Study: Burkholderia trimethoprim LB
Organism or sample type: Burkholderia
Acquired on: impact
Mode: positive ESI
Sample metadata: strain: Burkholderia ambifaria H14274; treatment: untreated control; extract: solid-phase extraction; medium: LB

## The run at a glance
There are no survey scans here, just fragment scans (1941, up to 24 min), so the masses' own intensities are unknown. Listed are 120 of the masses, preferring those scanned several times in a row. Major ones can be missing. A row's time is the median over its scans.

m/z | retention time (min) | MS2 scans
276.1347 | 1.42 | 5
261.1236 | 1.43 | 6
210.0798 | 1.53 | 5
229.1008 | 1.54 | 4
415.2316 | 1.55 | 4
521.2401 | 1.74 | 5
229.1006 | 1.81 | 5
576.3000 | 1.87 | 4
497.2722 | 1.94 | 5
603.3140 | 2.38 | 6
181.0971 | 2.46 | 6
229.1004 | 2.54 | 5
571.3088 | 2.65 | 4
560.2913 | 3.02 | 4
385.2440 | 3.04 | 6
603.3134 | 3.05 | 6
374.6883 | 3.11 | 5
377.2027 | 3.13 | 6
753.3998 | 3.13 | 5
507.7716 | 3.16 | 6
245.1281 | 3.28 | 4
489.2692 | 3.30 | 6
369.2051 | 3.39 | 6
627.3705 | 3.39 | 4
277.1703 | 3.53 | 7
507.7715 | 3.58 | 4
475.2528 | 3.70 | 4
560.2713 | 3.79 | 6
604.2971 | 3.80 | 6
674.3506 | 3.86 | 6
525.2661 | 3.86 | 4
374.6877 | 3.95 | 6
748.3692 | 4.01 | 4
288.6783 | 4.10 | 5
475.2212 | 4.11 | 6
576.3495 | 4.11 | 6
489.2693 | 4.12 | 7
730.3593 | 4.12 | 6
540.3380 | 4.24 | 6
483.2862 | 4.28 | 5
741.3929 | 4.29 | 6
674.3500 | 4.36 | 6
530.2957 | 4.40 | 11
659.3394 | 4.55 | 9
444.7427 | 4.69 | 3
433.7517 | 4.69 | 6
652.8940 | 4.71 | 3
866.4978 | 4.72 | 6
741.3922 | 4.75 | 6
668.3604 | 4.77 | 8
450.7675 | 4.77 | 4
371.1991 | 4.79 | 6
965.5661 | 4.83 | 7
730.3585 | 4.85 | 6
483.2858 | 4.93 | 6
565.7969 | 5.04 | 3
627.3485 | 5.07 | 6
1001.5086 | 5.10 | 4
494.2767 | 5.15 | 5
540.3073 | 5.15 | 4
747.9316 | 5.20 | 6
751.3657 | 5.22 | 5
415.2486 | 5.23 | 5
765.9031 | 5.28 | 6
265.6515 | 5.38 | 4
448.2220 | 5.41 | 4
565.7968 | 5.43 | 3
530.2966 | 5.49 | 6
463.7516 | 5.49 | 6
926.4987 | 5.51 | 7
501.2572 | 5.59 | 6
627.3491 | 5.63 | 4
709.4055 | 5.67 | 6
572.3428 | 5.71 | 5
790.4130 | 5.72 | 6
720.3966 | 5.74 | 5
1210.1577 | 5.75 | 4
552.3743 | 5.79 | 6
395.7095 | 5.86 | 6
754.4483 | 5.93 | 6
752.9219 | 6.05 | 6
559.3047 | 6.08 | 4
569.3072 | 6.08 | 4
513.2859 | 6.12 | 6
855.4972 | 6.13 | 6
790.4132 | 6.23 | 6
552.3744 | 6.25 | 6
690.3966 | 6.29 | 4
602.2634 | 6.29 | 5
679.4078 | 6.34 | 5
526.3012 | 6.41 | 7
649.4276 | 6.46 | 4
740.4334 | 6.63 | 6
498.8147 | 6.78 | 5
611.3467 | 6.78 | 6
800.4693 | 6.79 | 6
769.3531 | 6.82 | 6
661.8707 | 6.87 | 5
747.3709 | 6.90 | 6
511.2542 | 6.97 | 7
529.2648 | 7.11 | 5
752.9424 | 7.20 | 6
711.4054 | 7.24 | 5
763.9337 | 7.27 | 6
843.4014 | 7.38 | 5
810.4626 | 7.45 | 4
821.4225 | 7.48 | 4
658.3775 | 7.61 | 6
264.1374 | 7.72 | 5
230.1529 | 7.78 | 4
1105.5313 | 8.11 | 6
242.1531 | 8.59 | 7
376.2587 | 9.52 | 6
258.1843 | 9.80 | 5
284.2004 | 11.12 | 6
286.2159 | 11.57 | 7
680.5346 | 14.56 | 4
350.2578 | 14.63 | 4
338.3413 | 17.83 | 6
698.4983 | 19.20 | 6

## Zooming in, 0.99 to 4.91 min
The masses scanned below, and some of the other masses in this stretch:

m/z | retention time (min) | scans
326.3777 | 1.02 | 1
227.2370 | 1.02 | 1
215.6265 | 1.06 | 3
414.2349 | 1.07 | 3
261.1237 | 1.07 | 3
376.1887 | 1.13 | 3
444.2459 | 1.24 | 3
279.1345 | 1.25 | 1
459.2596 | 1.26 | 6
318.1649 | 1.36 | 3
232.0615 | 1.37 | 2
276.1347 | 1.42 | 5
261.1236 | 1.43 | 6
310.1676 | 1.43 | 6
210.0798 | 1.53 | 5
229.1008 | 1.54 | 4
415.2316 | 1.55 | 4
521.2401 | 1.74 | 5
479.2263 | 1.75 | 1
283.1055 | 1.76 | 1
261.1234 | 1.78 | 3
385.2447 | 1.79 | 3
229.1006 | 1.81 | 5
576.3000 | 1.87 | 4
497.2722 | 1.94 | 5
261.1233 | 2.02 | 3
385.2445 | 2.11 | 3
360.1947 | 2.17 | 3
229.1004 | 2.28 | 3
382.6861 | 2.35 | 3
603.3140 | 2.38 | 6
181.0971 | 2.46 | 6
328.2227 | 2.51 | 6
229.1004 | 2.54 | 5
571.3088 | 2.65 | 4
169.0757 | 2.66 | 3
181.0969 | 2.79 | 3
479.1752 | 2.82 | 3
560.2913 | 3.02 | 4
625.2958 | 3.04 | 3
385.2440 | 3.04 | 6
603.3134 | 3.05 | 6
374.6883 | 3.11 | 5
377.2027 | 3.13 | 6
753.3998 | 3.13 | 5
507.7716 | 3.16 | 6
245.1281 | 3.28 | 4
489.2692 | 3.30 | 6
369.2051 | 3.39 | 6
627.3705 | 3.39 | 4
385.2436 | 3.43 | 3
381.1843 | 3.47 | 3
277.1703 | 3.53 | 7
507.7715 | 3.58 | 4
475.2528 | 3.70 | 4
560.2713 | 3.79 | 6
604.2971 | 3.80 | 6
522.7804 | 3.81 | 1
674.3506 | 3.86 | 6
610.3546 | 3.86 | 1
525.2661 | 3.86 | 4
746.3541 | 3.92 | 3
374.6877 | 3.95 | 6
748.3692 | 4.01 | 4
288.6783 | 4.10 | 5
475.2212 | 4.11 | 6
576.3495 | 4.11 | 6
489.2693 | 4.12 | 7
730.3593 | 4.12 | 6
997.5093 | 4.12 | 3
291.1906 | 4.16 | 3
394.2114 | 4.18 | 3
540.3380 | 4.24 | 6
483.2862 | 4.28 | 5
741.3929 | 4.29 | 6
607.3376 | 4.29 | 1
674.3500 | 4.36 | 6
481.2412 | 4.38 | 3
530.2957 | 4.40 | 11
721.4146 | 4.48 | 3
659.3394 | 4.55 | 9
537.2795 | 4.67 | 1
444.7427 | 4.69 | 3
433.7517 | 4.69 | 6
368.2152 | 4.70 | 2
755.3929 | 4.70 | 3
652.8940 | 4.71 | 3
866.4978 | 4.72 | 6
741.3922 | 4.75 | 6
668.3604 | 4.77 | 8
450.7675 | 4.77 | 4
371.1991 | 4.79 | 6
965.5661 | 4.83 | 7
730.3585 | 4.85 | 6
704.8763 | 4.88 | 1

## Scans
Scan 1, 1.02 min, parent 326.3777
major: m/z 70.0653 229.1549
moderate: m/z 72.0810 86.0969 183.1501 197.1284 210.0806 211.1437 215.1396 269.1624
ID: Small ions: 86.0969 C5H12N+, 72.0810 C4H10N+, 70.0653 C4H8N+.

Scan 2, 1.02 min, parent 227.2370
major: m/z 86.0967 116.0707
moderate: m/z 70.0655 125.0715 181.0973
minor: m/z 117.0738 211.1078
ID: No annotation.

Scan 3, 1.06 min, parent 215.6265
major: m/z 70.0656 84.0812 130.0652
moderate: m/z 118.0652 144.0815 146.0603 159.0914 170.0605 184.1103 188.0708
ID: No confident match or formula.

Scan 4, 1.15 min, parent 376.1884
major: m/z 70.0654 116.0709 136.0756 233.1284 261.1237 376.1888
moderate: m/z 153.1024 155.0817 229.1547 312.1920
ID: Tentative formulas, best first: C16H30N3O5S+ 0.14. Small ions: 153.1024 C8H13N2O+, 136.0756 C8H10NO+, 116.0709 C5H10NO2+, 70.0654 C4H8N+.

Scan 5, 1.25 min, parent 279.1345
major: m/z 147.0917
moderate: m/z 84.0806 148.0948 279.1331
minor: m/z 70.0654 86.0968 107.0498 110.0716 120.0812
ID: [M+H]+ of C14H18N2O4, probably alpha-ribazole, Cc1cc2ncn(C3OC(CO)C(O)C3O)c2cc1C. (p = 0.81). Class: Nucleoside and nucleotide analogues.
Possible structures for C14H18N2O4 [M+H]+ (probability): alpha-ribazole, Cc1cc2ncn(C3OC(CO)C(O)C3O)c2cc1C 81%; something else 19%
Assigned peaks: 70.0654 C4H8N+; 84.0806 C5H10N+; 86.0968 C5H12N+; 120.0812 C8H10N+; 147.0917 C9H11N2+ (*n1cnc2cc(C)c(C)cc21); 279.1331 C14H19N2O4+ (precursor)

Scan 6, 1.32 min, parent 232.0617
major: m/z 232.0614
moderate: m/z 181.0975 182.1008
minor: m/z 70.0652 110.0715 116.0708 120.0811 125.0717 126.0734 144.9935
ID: Best ion formula, uncertain: C7H15NNaO4S+.

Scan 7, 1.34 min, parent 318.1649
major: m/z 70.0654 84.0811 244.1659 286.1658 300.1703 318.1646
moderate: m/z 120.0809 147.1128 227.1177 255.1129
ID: Mass differences fit C2H2O3 to 244.1659. Small ions: 120.0809 C8H10N+, 84.0811 C5H10N+, 70.0654 C4H8N+.

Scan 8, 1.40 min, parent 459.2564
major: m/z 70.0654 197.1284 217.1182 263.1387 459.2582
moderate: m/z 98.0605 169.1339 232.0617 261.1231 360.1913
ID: Ion C24H35N4O5+, likely [M+H]+ of C24H34N4O5; structure open. (p = 0.87). Class: Polypeptides. This scan alone may not settle the call.
Possible structures for C24H34N4O5 [M+H]+ (probability): CC(C)C(N)C(=O)N1CCCC1C(=O)N1CCCC1C(=O)NC(Cc1ccccc1)C(=O)O (in silico) 18%; something else 82%
Assigned peaks: 70.0654 C4H8N+; 98.0605 C5H8NO+; 169.1339 C9H17N2O+; 197.1284 C10H17N2O2+; 217.1182 C9H17N2O4+; 232.0617 C15H8N2O+•; 261.1231 C14H17N2O3+; 263.1387 C14H19N2O3+; 360.1913 C19H26N3O4+; 459.2582 C24H35N4O5+ (precursor)

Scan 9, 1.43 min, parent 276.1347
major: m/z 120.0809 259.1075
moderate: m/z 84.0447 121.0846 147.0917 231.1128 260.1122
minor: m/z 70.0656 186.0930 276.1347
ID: Likely Cyclo(S-Phe-S-Gln), NC(=O)CCC1NC(=O)C(Cc2ccccc2)NC1=O or a close isomer (C14H17N3O3, [M+H]+). (p = 0.70). Class: Carboxylic acids and derivatives.
Assigned peaks: 70.0656 C4H8N+; 84.0447 C4H6NO+; 120.0809 C8H10N+; 147.0917 C9H11N2+; 231.1128 C13H15N2O2+; 259.1075 C14H15N2O3+; 276.1347 C14H18N3O3+ (precursor)

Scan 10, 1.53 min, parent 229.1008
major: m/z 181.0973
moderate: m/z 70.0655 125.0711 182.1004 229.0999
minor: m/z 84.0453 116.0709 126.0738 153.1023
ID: [M+H]+ of C10H16N2O2S; a weak lead is cyclo(methionylpropyl), CSCCC1NC(=O)C2CCCN2C1=O or something close to it. (p = 0.60).
Assigned peaks: 70.0655 C4H8N+; 116.0709 C5H10NO2+; 125.0711 C6H9N2O+; 153.1023 C8H13N2O+; 181.0973 C9H13N2O2+; 229.0999 C10H17N2O2S+ (precursor)

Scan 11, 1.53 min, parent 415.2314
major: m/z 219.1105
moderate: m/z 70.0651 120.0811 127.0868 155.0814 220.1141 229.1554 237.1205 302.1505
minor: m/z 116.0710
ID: Best ion formula, uncertain: C20H32N4NaO4+. (p = 0.80).
Assigned peaks: 70.0651 C4H8N+; 116.0710 C5H10NO2+; 120.0811 C8H10N+; 127.0868 C6H11N2O+; 155.0814 C7H11N2O2+; 219.1105 C10H16N2NaO2+; 237.1205 C10H18N2NaO3+

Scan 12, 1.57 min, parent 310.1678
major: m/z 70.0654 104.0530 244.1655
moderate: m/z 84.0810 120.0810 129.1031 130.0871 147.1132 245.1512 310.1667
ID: Tentative formulas, best first: C13H28NO5S+ 0.23. Small ions: 120.0810 C8H10N+, 84.0810 C5H10N+, 70.0654 C4H8N+.

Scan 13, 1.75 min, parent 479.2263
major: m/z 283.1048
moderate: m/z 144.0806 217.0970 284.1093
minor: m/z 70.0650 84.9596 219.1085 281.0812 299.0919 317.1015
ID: Ion C24H32N4NaO5+, likely [M+Na]+ of C24H32N4O5; structure open. This ion alone may not settle the call. (p = 0.83).
Assigned peaks: 144.0806 C10H10N+; 217.0970 C12H13N2O2+; 281.0812 C17H13O4+; 283.1048 C14H16N2NaO3+; 299.0919 C17H15O5+

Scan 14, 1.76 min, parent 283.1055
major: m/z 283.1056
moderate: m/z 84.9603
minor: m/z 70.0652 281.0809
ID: The ion is C16H15N2O3+. Possibly formed in the source.

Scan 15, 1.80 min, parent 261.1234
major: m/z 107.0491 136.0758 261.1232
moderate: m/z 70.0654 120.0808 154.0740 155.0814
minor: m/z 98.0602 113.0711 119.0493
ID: Neutral formula C14H16N2O3 ([M+H]+); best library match cyclo(tyrosyl-prolyl), SMILES O=C1C(Cc2ccc(O)cc2)N=C(O)C2CCCN12. Compound class: Organic acids and derivatives > Carboxylic acids and derivatives.
Assigned peaks: 70.0654 C4H8N+ pyrrolinium (proline/pyrrolidine immonium); 98.0602 C5H8NO+; 107.0491 C7H7O+ hydroxybenzyl; 113.0711 C5H9N2O+; 119.0493 C8H7O+; 136.0758 C8H10NO+ tyrosine immonium; 154.0740 C7H10N2O2+•; 155.0814 C7H11N2O2+ (*C1N=C(O)C2CCCN2C1=O)

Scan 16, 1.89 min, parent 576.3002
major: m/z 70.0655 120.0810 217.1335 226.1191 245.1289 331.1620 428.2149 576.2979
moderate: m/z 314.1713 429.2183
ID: Small ions: 120.0810 C8H10N+, 70.0655 C4H8N+.

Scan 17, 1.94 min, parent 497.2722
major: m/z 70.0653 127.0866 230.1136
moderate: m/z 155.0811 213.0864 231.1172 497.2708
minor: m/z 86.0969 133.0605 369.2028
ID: [M+H]+ of C22H36N6O7; a weak lead is CCC(C)C(NC(=O)C1CCCN1C(=O)CN)C(=O)N1CCCC1C(=O)NC(CC(N)=O)C(=O)O or something close to it. (p = 0.52). Class: Polypeptides.
Possible structures for C22H36N6O7 [M+H]+ (probability): CCC(C)C(NC(=O)C1CCCN1C(=O)CN)C(=O)N1CCCC1C(=O)NC(CC(N)=O)C(=O)O 20%; CC(C)CC(NC(=O)C1CCCN1C(=O)CN)C(=O)N1CCCC1C(=O)NC(CC(N)=O)C(=O)O (in silico) 6%; something else 74%
Assigned peaks: 70.0653 C4H8N+; 127.0866 C6H11N2O+; 133.0605 C4H9N2O3+; 155.0811 C7H11N2O2+; 213.0864 C9H13N2O4+; 230.1136 C9H16N3O4+; 497.2708 C22H37N6O7+ (precursor)

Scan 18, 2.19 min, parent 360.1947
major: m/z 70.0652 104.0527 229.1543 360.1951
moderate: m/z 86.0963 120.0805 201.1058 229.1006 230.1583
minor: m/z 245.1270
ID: Ion C16H30N3O4S+, likely [M+H]+ of C16H29N3O4S; structure open. (p = 0.77).
Possible structures for C16H29N3O4S [M+H]+ (probability): Met-Pro-Ile, CCC(C)C(NC(=O)C1CCCN1C(=O)C(N)CCSC)C(=O)O 19%; Met-Pro-Leu, CSCCC(N)C(=O)N1CCCC1C(=O)NC(CC(C)C)C(=O)O 8%; Met-Ile-Pro, CCC(C)C(NC(=O)C(N)CCSC)C(=O)N1CCCC1C(=O)O 7%; Met-Leu-Pro, CSCCC(N)C(=O)NC(CC(C)C)C(=O)N1CCCC1C(=O)O 3%; something else 63%
Assigned peaks: 70.0652 C4H8N+; 86.0963 C5H12N+; 104.0527 C4H10NS+; 120.0805 C8H10N+; 201.1058 C9H17N2OS+; 229.1006 C10H17N2O2S+; 245.1270 C14H17N2O2+; 360.1951 C16H30N3O4S+ (precursor)

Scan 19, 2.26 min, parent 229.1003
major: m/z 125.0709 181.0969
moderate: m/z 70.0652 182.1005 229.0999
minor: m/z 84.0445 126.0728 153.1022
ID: [M+H]+ of C10H16N2O2S; a weak lead is cyclo(methionylpropyl), CSCCC1NC(=O)C2CCCN2C1=O or something close to it. (p = 0.60).
Assigned peaks: 70.0652 C4H8N+; 84.0445 C4H6NO+; 125.0709 C6H9N2O+; 153.1022 C8H13N2O+; 181.0969 C9H13N2O2+; 229.0999 C10H17N2O2S+ (precursor)

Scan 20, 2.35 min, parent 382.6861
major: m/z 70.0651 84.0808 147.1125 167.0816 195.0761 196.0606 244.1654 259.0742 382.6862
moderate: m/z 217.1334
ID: Small ions: 147.1125 C6H15N2O2+, 84.0808 C5H10N+, 70.0651 C4H8N+.

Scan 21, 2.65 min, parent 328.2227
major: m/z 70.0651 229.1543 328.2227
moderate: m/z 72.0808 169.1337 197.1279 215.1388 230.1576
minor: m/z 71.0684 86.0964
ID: [M+H]+ of C16H29N3O4; a weak lead is Diprotin B, CC(C)CC(NC(=O)C1CCCN1C(=O)C(N)C(C)C)C(=O)O or something close to it. (p = 0.52). Class: Carboxylic acids and derivatives.
Possible structures for C16H29N3O4 [M+H]+ (probability): Diprotin B, CC(C)CC(NC(=O)C1CCCN1C(=O)C(N)C(C)C)C(=O)O 30%; CCC(C)C(NC(=O)C1CCCN1C(=O)C(N)C(C)C)C(=O)O 11%; something else 59%
Assigned peaks: 70.0651 C4H8N+; 72.0808 C4H10N+; 169.1337 C9H17N2O+; 197.1279 C10H17N2O2+; 215.1388 C10H19N2O3+; 328.2227 C16H30N3O4+ (precursor)

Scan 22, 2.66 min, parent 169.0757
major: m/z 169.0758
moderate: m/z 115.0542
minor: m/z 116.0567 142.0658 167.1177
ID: [M+H]+ of C11H8N2; best candidate, uncertain: Norharman, c1ccc2c(c1)[nH]c1cnccc12. (p = 0.55). Class: Indoles and derivatives.
Possible structures for C11H8N2 [M+H]+ (probability): Norharman, c1ccc2c(c1)[nH]c1cnccc12 55%; 5-Carboline, c1ccc2c(c1)[nH]c1ccncc12 4%; something else 41%
Assigned peaks: 115.0542 C9H7+; 142.0658 C10H8N+; 169.0758 C11H9N2+ (precursor)

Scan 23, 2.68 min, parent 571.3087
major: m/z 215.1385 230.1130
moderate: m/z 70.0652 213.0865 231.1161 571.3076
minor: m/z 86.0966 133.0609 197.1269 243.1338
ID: Best ion formula, uncertain: C25H43N6O9+. This scan alone may not settle the call. (p = 0.90).
Assigned peaks: 70.0652 C4H8N+; 86.0966 C5H12N+; 133.0609 C4H9N2O3+; 213.0865 C9H13N2O4+; 215.1385 C10H19N2O3+; 230.1130 C9H16N3O4+; 571.3076 C25H43N6O9+ (precursor)

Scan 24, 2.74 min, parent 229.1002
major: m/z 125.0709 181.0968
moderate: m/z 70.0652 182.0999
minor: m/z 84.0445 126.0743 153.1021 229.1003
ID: [M+H]+ of C10H16N2O2S; a weak lead is cyclo(methionylpropyl), CSCCC1NC(=O)C2CCCN2C1=O or something close to it. (p = 0.60).
Assigned peaks: 70.0652 C4H8N+; 84.0445 C4H6NO+; 125.0709 C6H9N2O+; 153.1021 C8H13N2O+; 181.0968 C9H13N2O2+; 229.1003 C10H17N2O2S+ (precursor)

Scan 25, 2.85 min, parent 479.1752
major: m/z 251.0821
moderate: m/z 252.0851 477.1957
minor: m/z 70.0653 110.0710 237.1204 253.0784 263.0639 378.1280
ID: Best ion formula, uncertain: C20H32N4NaO4S2+. (p = 0.85).
Assigned peaks: 70.0653 C4H8N+

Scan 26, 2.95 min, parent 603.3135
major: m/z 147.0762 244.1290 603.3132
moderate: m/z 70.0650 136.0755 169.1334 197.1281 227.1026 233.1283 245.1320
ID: Likely CC(C)C(N)C(=O)N1CCCC1C(=O)NC(Cc1ccc(O)cc1)C(=O)N1CCCC1C(=O)NC(CCC(N)=O)C(=O)O or a close isomer (C29H42N6O8, [M+H]+). (p = 0.79). Class: Polypeptides.
Assigned peaks: 70.0650 C4H8N+; 136.0755 C8H10NO+; 147.0762 C5H11N2O3+; 169.1334 C9H17N2O+; 197.1281 C10H17N2O2+; 233.1283 C13H17N2O2+; 244.1290 C10H18N3O4+; 603.3132 C29H43N6O8+ (precursor)

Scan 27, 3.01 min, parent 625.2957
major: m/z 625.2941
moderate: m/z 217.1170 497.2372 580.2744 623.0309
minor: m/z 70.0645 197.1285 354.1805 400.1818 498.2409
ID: Comes out with scan 26, and the two masses fit one molecule, C29H42N6O8, as [M+H]+ there and [M+Na]+ here. The ion is then C29H42N6NaO8+.
Assigned peaks: 70.0645 C4H8N+; 197.1285 C10H17N2O2+; 580.2744 C28H39N5NaO7+; 625.2941 C29H42N6NaO8+ (precursor)

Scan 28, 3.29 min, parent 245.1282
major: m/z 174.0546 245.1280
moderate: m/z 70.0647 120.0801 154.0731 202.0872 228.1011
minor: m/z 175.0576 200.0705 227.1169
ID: The ion is C14H17N2O2+. (p = 1.00).
Assigned peaks: 70.0647 C4H8N+; 120.0801 C8H10N+; 154.0731 C7H10N2O2+•; 174.0546 C10H8NO2+; 200.0705 C12H10NO2+; 227.1169 C14H15N2O+; 228.1011 C14H14NO2+; 245.1280 C14H17N2O2+ (precursor)

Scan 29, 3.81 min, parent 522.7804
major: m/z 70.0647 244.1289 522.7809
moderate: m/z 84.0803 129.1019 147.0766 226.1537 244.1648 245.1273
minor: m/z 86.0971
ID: Small ions: 86.0971 C5H12N+, 84.0803 C5H10N+, 70.0647 C4H8N+.

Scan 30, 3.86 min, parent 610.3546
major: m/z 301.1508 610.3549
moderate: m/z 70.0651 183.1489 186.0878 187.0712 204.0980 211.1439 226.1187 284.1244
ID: Ion C28H48N7O8+, likely [M+H]+ of C28H47N7O8; structure open. (p = 0.98).
Assigned peaks: 70.0651 C4H8N+; 186.0878 C7H12N3O3+; 187.0712 C7H11N2O4+; 211.1439 C11H19N2O2+; 226.1187 C10H16N3O3+; 301.1508 C12H21N4O5+; 610.3549 C28H48N7O8+ (precursor)

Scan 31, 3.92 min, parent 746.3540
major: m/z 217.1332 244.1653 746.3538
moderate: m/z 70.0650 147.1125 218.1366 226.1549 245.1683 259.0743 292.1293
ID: Ion C35H52N7O9S+, likely [M+H]+ of C35H51N7O9S; structure open. (p = 0.93).
Possible structures for C35H51N7O9S [M+H]+ (probability): CS(=O)CCC(NC(=O)C1CCC(=O)N1)C(=O)N1CCCC1C(=O)NC(Cc1ccccc1)C(=O)N1CCCC1C(=O)NC(CCCCN)C(=O)O (in silico) 20%; something else 80%
Assigned peaks: 70.0650 C4H8N+; 147.1125 C6H15N2O2+; 217.1332 C13H17N2O+; 226.1549 C11H20N3O2+; 244.1653 C11H22N3O3+; 746.3538 C35H52N7O9S+ (precursor)

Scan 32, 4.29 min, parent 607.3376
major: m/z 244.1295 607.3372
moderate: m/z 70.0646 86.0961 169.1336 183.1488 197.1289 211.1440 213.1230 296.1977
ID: Small ions: 169.1336 C9H17N2O+, 86.0961 C5H12N+, 70.0646 C4H8N+.

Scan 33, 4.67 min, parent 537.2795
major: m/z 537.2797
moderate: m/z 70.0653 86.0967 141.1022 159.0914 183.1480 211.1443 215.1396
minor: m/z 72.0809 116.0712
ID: Tentative formulas, best first: C27H41N2O9+ 0.48. Small ions: 159.0914 C10H11N2+, 141.1022 C7H13N2O+, 116.0712 C5H10NO2+, 86.0967 C5H12N+, 72.0809 C4H10N+, 70.0653 C4H8N+.

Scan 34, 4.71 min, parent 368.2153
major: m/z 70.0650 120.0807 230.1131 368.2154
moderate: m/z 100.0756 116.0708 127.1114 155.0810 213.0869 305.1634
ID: Small ions: 120.0807 C8H10N+, 116.0708 C5H10NO2+, 100.0756 C5H10NO+, 70.0650 C4H8N+.

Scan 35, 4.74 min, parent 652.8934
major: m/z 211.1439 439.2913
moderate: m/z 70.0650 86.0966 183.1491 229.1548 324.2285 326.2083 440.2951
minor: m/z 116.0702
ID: Small ions: 116.0702 C5H10NO2+, 86.0966 C5H12N+, 70.0650 C4H8N+.

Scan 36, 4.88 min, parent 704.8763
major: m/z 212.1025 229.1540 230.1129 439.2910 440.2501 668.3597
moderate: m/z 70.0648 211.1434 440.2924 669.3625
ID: Small ions: 70.0648 C4H8N+.

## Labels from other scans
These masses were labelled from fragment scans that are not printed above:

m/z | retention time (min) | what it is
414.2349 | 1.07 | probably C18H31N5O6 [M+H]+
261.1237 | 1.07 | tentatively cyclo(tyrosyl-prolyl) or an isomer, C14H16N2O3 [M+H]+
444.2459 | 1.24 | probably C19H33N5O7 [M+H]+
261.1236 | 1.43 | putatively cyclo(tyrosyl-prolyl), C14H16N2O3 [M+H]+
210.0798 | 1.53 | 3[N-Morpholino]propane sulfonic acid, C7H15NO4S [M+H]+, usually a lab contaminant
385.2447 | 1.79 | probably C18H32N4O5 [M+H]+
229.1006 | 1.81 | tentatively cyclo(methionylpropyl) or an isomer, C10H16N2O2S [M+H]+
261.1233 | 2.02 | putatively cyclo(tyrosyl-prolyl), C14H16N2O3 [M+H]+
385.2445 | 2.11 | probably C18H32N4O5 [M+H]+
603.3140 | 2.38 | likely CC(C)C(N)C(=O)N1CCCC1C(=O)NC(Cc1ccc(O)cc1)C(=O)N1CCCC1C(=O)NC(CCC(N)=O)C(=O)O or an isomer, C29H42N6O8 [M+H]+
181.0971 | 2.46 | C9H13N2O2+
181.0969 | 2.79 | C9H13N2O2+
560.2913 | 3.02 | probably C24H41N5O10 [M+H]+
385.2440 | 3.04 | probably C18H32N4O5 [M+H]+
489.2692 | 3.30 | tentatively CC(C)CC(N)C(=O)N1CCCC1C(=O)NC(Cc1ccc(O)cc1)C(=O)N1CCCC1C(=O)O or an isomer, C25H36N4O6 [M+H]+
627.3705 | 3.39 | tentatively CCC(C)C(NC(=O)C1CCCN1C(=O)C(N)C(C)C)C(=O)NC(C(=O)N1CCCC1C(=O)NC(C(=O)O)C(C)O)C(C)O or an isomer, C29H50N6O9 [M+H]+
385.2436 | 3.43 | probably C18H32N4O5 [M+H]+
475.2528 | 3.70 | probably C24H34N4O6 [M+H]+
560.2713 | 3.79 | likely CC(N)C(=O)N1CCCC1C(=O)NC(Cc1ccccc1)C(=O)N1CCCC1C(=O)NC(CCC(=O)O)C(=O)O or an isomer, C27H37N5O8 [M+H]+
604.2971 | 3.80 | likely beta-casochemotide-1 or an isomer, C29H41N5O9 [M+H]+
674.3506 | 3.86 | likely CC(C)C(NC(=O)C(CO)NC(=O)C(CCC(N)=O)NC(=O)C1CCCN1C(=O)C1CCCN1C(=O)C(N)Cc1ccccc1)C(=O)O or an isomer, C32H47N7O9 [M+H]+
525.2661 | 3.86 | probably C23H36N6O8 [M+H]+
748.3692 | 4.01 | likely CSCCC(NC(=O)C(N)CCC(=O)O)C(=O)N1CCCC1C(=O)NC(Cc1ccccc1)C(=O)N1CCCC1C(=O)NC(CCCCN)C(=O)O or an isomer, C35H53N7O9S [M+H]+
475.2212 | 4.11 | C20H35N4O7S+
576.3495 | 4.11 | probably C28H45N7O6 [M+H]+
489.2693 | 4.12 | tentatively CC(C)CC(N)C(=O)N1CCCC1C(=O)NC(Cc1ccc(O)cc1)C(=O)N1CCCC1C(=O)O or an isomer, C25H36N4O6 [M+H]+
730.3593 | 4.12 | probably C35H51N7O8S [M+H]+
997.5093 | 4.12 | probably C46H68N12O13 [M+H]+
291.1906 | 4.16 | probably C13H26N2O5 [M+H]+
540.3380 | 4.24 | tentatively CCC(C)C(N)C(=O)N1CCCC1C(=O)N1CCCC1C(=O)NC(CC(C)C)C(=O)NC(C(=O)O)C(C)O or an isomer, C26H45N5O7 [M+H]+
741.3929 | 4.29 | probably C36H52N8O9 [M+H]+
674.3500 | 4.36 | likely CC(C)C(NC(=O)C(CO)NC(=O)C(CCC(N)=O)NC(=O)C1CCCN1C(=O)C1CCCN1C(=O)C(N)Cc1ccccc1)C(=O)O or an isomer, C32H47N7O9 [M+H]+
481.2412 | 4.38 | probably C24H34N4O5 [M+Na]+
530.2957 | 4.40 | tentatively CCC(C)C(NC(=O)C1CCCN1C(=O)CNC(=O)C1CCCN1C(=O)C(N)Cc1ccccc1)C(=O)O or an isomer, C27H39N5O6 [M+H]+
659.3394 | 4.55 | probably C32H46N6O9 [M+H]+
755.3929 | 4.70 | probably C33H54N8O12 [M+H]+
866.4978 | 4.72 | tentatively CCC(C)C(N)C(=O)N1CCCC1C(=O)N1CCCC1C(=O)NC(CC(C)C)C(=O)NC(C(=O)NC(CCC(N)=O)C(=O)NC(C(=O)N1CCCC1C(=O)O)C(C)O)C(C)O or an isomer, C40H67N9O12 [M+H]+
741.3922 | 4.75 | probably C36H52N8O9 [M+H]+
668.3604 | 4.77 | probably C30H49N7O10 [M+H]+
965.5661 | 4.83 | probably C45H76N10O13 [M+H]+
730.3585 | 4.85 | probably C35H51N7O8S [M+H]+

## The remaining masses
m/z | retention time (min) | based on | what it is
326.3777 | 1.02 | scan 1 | not assigned
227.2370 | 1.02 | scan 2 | not assigned
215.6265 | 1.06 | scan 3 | not assigned
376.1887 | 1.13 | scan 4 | not assigned
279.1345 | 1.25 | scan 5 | likely alpha-ribazole, C14H18N2O4 [M+H]+
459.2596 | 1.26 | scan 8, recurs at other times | probably C24H34N4O5 [M+H]+ (perhaps background, or a peak's tail)
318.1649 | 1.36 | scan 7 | not assigned
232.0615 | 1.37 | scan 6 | tentatively C7H15NNaO4S+
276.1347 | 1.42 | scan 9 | likely Cyclo(S-Phe-S-Gln) or an isomer, C14H17N3O3 [M+H]+
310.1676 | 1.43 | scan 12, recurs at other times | not assigned (perhaps background, or a peak's tail)
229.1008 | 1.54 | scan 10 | tentatively cyclo(methionylpropyl) or an isomer, C10H16N2O2S [M+H]+
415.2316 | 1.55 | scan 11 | tentatively C20H32N4NaO4+
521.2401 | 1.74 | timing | probably [2M+H]+ of the molecule that gives 261.1234 (putatively cyclo(tyrosyl-prolyl))
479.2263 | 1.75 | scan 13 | probably C24H32N4O5 [M+Na]+
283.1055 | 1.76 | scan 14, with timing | probably C16H15N2O3+, though it may just be [M+Na]+ of the molecule that gives 261.1234 (putatively cyclo(tyrosyl-prolyl))
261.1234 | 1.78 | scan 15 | putatively cyclo(tyrosyl-prolyl), C14H16N2O3 [M+H]+
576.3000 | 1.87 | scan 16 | not assigned
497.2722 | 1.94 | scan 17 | tentatively CCC(C)C(NC(=O)C1CCCN1C(=O)CN)C(=O)N1CCCC1C(=O)NC(CC(N)=O)C(=O)O or an isomer, C22H36N6O7 [M+H]+
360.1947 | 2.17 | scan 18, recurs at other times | probably C16H29N3O4S [M+H]+ (perhaps background, or a peak's tail)
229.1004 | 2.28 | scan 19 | tentatively cyclo(methionylpropyl) or an isomer, C10H16N2O2S [M+H]+
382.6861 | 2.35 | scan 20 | not assigned
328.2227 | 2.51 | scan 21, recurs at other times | tentatively Diprotin B or an isomer, C16H29N3O4 [M+H]+ (perhaps background, or a peak's tail)
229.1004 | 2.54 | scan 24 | tentatively cyclo(methionylpropyl) or an isomer, C10H16N2O2S [M+H]+
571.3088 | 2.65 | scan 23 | tentatively C25H43N6O9+
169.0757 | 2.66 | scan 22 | tentatively Norharman, C11H8N2 [M+H]+
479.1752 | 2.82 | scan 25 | tentatively C20H32N4NaO4S2+
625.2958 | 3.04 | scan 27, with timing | probably [M+Na]+ of the molecule that gives 603.3134 (C29H42N6O8)
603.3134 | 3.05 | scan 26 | likely CC(C)C(N)C(=O)N1CCCC1C(=O)NC(Cc1ccc(O)cc1)C(=O)N1CCCC1C(=O)NC(CCC(N)=O)C(=O)O or an isomer, C29H42N6O8 [M+H]+
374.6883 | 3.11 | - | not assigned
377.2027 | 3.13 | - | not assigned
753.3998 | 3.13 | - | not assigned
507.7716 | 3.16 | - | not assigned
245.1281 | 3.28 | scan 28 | C14H17N2O2+
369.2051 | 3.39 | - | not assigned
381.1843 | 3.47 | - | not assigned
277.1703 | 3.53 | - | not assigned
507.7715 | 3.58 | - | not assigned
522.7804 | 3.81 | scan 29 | not assigned
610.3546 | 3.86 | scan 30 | probably C28H47N7O8 [M+H]+
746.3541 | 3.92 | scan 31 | probably C35H51N7O9S [M+H]+
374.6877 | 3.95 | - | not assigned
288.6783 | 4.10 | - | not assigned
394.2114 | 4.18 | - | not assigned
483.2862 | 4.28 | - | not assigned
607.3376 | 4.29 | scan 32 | not assigned
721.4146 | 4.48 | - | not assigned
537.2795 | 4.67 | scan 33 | not assigned
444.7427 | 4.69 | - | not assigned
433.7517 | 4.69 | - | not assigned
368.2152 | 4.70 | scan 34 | not assigned
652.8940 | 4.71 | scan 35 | not assigned
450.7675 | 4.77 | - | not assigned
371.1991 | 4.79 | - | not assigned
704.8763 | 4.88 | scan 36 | not assigned

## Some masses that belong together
- At 1.78 min, 2 masses probably come from one molecule, putatively cyclo(tyrosyl-prolyl) (C14H16N2O3): 261.1234 [M+H]+ and 521.2401 [2M+H]+.
- At 3.05 min, 2 masses probably come from one molecule, likely CC(C)C(N)C(=O)N1CCCC1C(=O)NC(Cc1ccc(O)cc1)C(=O)N1CCCC1C(=O)NC(CCC(N)=O)C(=O)O or an isomer (C29H42N6O8): 603.3134 [M+H]+ and 625.2958 [M+Na]+.